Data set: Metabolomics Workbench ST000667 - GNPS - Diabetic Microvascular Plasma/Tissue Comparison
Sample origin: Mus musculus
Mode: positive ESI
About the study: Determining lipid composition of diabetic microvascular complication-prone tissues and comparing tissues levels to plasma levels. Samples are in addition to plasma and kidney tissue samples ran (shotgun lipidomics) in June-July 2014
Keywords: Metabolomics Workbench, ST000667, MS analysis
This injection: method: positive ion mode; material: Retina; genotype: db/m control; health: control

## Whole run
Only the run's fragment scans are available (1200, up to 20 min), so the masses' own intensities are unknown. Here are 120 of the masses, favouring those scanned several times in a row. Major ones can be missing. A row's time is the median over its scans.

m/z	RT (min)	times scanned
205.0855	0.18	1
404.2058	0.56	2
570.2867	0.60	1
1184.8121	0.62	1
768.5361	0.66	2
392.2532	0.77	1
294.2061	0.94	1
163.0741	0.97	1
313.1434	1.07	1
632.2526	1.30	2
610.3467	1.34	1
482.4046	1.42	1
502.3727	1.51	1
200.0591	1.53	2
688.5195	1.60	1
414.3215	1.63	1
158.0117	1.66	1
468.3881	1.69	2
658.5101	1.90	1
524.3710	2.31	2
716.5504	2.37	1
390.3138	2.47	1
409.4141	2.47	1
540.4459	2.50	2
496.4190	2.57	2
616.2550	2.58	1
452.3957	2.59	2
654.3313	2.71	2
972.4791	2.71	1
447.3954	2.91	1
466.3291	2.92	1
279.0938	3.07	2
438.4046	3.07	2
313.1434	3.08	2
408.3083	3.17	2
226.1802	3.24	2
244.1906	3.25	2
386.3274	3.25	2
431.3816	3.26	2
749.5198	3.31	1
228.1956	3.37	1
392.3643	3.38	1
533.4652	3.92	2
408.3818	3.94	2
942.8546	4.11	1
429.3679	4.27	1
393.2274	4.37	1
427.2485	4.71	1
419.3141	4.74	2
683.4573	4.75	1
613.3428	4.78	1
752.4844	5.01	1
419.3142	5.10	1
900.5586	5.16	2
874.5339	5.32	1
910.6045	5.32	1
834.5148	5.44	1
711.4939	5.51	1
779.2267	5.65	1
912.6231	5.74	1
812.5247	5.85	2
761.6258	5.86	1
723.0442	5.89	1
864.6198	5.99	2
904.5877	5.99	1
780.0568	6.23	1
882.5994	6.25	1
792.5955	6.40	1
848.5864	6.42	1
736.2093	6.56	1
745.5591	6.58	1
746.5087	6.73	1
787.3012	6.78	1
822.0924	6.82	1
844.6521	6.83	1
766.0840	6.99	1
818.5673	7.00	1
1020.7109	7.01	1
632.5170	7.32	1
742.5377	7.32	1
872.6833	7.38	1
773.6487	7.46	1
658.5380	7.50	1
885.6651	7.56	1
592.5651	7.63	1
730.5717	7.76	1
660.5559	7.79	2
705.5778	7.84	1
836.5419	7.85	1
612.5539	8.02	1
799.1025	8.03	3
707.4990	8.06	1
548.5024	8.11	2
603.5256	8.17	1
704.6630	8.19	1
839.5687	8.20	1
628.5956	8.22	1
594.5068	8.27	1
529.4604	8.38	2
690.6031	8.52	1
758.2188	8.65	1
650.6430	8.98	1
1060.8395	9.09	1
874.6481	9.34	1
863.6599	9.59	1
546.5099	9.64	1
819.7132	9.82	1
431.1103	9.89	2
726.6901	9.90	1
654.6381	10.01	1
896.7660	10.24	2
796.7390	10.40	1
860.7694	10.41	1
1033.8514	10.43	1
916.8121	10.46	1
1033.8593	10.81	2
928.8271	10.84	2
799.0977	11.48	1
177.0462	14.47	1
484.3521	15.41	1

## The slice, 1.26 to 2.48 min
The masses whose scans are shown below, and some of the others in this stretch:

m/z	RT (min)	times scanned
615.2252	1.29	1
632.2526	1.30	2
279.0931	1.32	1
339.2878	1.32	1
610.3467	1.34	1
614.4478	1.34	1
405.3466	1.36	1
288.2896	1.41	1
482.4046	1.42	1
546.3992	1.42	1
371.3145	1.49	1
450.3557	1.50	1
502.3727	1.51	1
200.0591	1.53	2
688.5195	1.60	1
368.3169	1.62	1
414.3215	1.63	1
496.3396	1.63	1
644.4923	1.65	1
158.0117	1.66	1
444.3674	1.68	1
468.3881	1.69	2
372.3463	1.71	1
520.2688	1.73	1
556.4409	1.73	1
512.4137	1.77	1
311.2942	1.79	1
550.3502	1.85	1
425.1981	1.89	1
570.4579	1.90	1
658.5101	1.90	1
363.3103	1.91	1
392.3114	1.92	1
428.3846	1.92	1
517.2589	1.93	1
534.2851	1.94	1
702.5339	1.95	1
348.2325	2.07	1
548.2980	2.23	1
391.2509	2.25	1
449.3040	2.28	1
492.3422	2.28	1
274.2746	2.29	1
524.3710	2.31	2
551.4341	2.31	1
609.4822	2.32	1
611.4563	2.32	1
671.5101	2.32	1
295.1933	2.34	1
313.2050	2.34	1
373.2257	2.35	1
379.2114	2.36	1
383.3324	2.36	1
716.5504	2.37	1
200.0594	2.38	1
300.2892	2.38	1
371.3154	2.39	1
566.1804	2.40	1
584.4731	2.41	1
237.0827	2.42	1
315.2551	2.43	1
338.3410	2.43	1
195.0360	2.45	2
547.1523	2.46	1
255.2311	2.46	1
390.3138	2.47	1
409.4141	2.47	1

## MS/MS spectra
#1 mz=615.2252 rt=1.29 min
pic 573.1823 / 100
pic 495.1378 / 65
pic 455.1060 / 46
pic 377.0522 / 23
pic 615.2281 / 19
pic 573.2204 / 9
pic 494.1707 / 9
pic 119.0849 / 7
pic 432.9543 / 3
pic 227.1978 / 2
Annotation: Level 4: C34H27FN8O3 | [M+H]+.
Assigned peaks:
119.0849 = C9H11+
494.1707 = C30H20N7O+
495.1378 = C30H16FN6O+
573.1823 = C31H22FN8O3+
615.2281 = C34H28FN8O3+ precursor

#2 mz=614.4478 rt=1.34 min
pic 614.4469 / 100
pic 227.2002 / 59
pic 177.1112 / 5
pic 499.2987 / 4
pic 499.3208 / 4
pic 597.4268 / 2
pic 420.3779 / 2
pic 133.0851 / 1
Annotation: [M+NH4]+ of C30H60O11; a weak lead is CCCCCCCCCCCC(=O)OCCOCCOCCOCCOCCOCCOCCOCCOCCO or something close to it. Likely class: Fatty Acyls.
Assigned peaks:
177.1112 = C8H17O4+
227.2002 = C14H27O2+
614.4469 = C30H64NO11+ precursor

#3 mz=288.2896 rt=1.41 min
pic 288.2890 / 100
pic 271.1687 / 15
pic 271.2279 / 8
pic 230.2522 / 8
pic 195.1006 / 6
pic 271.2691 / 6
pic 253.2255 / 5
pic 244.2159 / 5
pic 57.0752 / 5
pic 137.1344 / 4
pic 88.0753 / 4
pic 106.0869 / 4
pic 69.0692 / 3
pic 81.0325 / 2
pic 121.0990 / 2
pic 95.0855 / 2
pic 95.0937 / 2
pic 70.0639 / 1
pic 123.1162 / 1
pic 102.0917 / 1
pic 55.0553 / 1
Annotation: Low-mass fragments fit 106.0869 C4H12NO2+, 102.0917 C5H12NO+, 88.0753 C4H10NO+, 69.0692 C5H9+.

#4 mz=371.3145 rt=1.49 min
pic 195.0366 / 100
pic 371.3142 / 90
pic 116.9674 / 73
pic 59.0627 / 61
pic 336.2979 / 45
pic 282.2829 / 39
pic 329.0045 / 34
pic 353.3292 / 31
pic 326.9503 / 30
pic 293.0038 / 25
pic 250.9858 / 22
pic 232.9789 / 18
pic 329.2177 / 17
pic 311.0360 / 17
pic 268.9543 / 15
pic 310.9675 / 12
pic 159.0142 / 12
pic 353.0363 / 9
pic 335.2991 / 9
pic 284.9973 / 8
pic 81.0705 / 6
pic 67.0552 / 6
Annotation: Low-mass fragments fit 81.0705 C6H9+, 67.0552 C5H7+.

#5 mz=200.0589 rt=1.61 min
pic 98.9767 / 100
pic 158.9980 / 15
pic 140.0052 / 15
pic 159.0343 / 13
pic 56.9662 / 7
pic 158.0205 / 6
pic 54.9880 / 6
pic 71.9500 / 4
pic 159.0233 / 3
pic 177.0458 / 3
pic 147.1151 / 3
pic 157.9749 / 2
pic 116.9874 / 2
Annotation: Reads as calcium adduct ion (CaC7H14NO3+).

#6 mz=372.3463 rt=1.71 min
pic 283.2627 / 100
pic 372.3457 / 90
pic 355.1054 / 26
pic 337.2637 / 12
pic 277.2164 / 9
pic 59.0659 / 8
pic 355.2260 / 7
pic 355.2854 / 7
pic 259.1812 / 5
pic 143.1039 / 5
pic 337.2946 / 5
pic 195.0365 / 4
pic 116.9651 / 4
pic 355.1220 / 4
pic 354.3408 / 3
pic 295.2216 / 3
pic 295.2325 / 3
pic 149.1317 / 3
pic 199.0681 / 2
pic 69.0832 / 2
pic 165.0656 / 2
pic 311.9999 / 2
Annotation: Ion formula C22H46NO3+; adduct and structure open.
Assigned peaks:
283.2627 = C18H35O2+
372.3457 = C22H46NO3+ precursor

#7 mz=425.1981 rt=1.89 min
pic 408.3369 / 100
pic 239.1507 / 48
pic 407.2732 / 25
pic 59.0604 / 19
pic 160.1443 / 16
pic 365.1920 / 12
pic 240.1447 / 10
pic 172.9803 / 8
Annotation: Low-mass fragments fit 160.1443 C7H18N3O+, 59.0604 C2H7N2+.

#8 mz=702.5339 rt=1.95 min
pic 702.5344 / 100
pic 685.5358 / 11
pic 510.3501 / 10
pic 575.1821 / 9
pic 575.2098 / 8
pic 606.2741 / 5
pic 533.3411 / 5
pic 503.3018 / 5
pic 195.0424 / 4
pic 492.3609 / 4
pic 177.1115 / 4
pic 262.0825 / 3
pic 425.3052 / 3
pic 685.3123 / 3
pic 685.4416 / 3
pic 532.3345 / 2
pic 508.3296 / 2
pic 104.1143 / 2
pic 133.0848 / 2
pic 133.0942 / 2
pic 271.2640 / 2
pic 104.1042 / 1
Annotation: Tentative composition C35H76NO12+. The call may need more than this one scan.

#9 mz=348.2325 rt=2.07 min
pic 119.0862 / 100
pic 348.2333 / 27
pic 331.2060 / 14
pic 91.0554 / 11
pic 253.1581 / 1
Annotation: Likely formula C24H26O ([M+NH4]+, ion C24H30NO+).
Assigned peaks:
119.0862 = C9H11+
331.2060 = C24H27O+
348.2333 = C24H30NO+ precursor
Possible structures for C24H26O [M+NH4]+ (probability):
2,4-Bis(1-methyl-1-phenylethyl)phenol, CC(C)(c1ccccc1)c1ccc(O)c(C(C)(C)c2ccccc2)c1: 18%
3,5-bis(2-phenylpropan-2-yl)phenol, CC(C)(c1ccccc1)c1cc(O)cc(C(C)(C)c2ccccc2)c1: 3%
something else: 79%

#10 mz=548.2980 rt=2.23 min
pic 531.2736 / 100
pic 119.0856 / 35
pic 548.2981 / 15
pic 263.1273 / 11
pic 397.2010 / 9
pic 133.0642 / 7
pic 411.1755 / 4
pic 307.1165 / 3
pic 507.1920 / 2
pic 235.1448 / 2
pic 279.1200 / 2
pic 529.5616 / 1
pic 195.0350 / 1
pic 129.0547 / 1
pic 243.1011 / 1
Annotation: Likely formula C33H38O6 ([M+NH4]+, ion C33H42NO6+).
Assigned peaks:
119.0856 = C9H11+
133.0642 = C9H9O+
263.1273 = C15H19O4+
397.2010 = C24H29O5+
531.2736 = C33H39O6+
548.2981 = C33H42NO6+ precursor

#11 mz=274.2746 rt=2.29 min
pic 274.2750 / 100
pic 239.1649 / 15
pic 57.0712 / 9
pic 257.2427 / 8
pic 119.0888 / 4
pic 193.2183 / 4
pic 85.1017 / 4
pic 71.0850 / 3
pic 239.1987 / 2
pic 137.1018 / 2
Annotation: Tentative composition C16H36NO2+. A better scan would help confirm this.

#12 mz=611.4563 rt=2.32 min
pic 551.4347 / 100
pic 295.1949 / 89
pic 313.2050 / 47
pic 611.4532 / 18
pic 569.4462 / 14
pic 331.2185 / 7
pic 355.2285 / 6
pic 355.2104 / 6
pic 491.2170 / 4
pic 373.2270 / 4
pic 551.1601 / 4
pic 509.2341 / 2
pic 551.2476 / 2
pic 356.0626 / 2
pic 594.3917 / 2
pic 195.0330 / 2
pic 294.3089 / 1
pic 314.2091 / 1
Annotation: Tentative formulas, best first: C41H59N2O2+ 0.17. Neutral losses: C2H2O to 569.4462.

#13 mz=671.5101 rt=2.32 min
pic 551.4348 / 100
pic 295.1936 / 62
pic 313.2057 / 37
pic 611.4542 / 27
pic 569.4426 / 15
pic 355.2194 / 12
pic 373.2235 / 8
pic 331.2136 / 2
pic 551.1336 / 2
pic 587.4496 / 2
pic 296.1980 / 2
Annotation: Tentative formulas, best first: C37H72N2O6P+ 0.27.

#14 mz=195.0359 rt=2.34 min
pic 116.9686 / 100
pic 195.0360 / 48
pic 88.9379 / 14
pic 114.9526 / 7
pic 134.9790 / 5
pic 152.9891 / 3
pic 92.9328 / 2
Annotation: Likely inorganic or metal-containing ion.

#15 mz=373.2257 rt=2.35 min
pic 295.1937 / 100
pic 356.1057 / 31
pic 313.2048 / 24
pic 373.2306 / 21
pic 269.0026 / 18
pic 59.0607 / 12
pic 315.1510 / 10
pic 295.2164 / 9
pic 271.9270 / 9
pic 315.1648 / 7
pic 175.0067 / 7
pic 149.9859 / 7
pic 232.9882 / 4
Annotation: Neutral losses: C2H4O2 to 313.2048. Low-mass fragments fit 59.0607 C2H7N2+.

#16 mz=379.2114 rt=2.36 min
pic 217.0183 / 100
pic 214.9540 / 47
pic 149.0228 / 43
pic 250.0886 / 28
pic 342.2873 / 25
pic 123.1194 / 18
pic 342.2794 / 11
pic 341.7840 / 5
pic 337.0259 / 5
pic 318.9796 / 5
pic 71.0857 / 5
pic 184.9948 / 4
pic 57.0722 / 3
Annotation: Tentative composition C21H31O6+. This ion alone may not settle the call.

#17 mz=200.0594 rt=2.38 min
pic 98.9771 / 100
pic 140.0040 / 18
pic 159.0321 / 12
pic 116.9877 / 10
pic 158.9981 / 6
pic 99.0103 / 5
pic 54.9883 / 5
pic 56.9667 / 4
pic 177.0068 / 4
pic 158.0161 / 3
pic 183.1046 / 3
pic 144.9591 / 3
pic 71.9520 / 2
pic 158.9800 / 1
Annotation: Reads as calcium adduct ion (CaC7H14NO3+).

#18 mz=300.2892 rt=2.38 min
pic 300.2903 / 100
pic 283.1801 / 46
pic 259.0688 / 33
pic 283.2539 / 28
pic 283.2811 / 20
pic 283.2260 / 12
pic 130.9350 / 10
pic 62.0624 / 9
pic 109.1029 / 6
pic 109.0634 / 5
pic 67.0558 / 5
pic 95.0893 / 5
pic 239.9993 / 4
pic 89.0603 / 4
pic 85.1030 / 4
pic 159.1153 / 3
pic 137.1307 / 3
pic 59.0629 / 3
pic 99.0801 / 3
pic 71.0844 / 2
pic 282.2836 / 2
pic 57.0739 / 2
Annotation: Tentative composition C18H38NO2+. Much of the strong signal is not assigned to this ion.

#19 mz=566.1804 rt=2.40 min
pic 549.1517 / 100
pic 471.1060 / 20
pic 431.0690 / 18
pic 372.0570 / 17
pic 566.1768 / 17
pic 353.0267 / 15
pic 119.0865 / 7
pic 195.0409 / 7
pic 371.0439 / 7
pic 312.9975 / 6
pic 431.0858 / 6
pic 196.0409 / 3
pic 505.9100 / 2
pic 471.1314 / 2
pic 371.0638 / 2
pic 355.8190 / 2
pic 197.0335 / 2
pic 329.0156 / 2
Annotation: Tentative formulas, best first: C25H32N3O10S+ 0.09. Low-mass fragments fit 119.0865 C9H11+.

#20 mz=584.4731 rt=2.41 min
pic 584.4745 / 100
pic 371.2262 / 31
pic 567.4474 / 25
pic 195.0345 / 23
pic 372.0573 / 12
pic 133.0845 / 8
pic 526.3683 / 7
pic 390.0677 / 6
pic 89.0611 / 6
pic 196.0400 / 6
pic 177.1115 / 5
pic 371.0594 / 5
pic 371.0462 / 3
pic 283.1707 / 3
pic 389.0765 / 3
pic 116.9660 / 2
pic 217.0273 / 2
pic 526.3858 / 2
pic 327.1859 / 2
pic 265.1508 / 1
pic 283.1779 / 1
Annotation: Ion formula C30H66NO9+; adduct and structure open. A better scan would help confirm this.

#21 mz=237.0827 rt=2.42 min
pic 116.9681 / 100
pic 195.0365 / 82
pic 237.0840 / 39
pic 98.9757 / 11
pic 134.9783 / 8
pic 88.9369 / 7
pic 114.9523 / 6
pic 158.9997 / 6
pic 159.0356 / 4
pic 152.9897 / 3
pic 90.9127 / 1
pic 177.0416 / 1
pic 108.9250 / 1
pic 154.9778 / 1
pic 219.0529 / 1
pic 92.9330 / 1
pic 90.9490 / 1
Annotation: Likely inorganic or metal-containing ion.

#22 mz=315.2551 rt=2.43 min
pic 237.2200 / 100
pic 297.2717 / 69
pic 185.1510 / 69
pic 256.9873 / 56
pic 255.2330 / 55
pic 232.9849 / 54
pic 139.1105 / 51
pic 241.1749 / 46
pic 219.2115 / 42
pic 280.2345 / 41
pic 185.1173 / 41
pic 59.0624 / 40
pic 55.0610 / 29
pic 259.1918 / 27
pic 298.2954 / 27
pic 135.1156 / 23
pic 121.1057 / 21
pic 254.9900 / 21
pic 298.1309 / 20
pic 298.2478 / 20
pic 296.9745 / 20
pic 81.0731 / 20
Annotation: No confident match or formula.

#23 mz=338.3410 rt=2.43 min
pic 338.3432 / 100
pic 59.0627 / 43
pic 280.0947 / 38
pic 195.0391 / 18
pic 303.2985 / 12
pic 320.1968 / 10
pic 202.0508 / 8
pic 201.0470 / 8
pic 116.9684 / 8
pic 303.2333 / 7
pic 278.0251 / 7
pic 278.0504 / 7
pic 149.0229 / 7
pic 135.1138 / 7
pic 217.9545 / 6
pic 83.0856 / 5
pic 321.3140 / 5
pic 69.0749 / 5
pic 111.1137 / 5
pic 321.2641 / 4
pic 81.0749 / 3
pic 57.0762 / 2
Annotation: Tentative composition C22H44NO+. The call may need more than this one scan.

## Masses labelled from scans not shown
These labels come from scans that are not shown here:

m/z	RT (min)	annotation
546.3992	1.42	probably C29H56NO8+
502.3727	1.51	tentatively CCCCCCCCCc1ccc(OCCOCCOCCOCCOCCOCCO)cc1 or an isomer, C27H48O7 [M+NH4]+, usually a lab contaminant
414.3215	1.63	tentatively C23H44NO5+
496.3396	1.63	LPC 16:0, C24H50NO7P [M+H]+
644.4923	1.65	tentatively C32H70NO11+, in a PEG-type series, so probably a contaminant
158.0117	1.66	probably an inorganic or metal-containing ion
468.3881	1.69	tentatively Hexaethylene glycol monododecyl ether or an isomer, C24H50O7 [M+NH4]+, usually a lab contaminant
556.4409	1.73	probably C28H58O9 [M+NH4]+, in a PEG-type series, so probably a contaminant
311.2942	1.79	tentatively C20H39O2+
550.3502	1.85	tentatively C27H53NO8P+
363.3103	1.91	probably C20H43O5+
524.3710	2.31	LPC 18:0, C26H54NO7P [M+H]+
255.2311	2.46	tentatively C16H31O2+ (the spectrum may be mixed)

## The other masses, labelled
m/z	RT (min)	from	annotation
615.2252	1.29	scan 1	probably C34H27FN8O3 [M+H]+
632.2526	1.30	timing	probably [M+NH4]+ of the molecule that gives 615.2252 (C34H27FN8O3)
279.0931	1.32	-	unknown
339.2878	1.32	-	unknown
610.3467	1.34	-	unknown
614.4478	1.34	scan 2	tentatively CCCCCCCCCCCC(=O)OCCOCCOCCOCCOCCOCCOCCOCCOCCO or an isomer, C30H60O11 [M+NH4]+, usually a lab contaminant
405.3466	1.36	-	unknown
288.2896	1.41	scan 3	unknown
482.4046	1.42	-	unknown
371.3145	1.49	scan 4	unknown
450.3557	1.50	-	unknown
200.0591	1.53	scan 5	probably a calcium adduct ion
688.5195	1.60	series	likely a PEG-type polymer or detergent, one of a series with steps of C2H4O
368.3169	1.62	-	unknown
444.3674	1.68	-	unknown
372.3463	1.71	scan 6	C22H46NO3+
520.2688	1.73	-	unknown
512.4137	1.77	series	likely a PEG-type polymer or detergent, one of a series with steps of C2H4O
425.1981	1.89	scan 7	unknown
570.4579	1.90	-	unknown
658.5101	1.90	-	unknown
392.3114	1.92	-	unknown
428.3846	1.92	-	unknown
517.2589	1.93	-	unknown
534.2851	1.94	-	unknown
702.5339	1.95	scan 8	tentatively C35H76NO12+
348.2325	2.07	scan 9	probably C24H26O [M+NH4]+
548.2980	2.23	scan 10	probably C33H38O6 [M+NH4]+
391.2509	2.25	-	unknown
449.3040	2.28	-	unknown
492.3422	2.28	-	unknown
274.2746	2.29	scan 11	tentatively C16H36NO2+
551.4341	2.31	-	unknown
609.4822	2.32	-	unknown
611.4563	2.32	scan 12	unknown
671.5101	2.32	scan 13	unknown
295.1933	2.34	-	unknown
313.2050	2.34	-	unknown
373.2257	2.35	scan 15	unknown
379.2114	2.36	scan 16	tentatively C21H31O6+
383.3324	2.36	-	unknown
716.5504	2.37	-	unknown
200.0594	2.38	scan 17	probably a calcium adduct ion
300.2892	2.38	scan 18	tentatively C18H38NO2+ (the spectrum may be mixed)
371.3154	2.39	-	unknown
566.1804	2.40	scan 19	unknown
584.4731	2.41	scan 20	probably C30H66NO9+, in a PEG-type series, so probably a contaminant
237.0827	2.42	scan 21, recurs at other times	probably an inorganic or metal-containing ion (perhaps background, or a peak's tail)
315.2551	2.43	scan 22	unknown
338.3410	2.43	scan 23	tentatively C22H44NO+
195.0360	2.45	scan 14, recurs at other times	probably an inorganic or metal-containing ion (perhaps background, or a peak's tail)
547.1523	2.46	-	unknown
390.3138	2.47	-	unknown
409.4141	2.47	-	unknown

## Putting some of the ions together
- At 1.29 min, 2 masses probably come from one molecule, C34H27FN8O3: 615.2252 [M+H]+ and 632.2526 [M+NH4]+.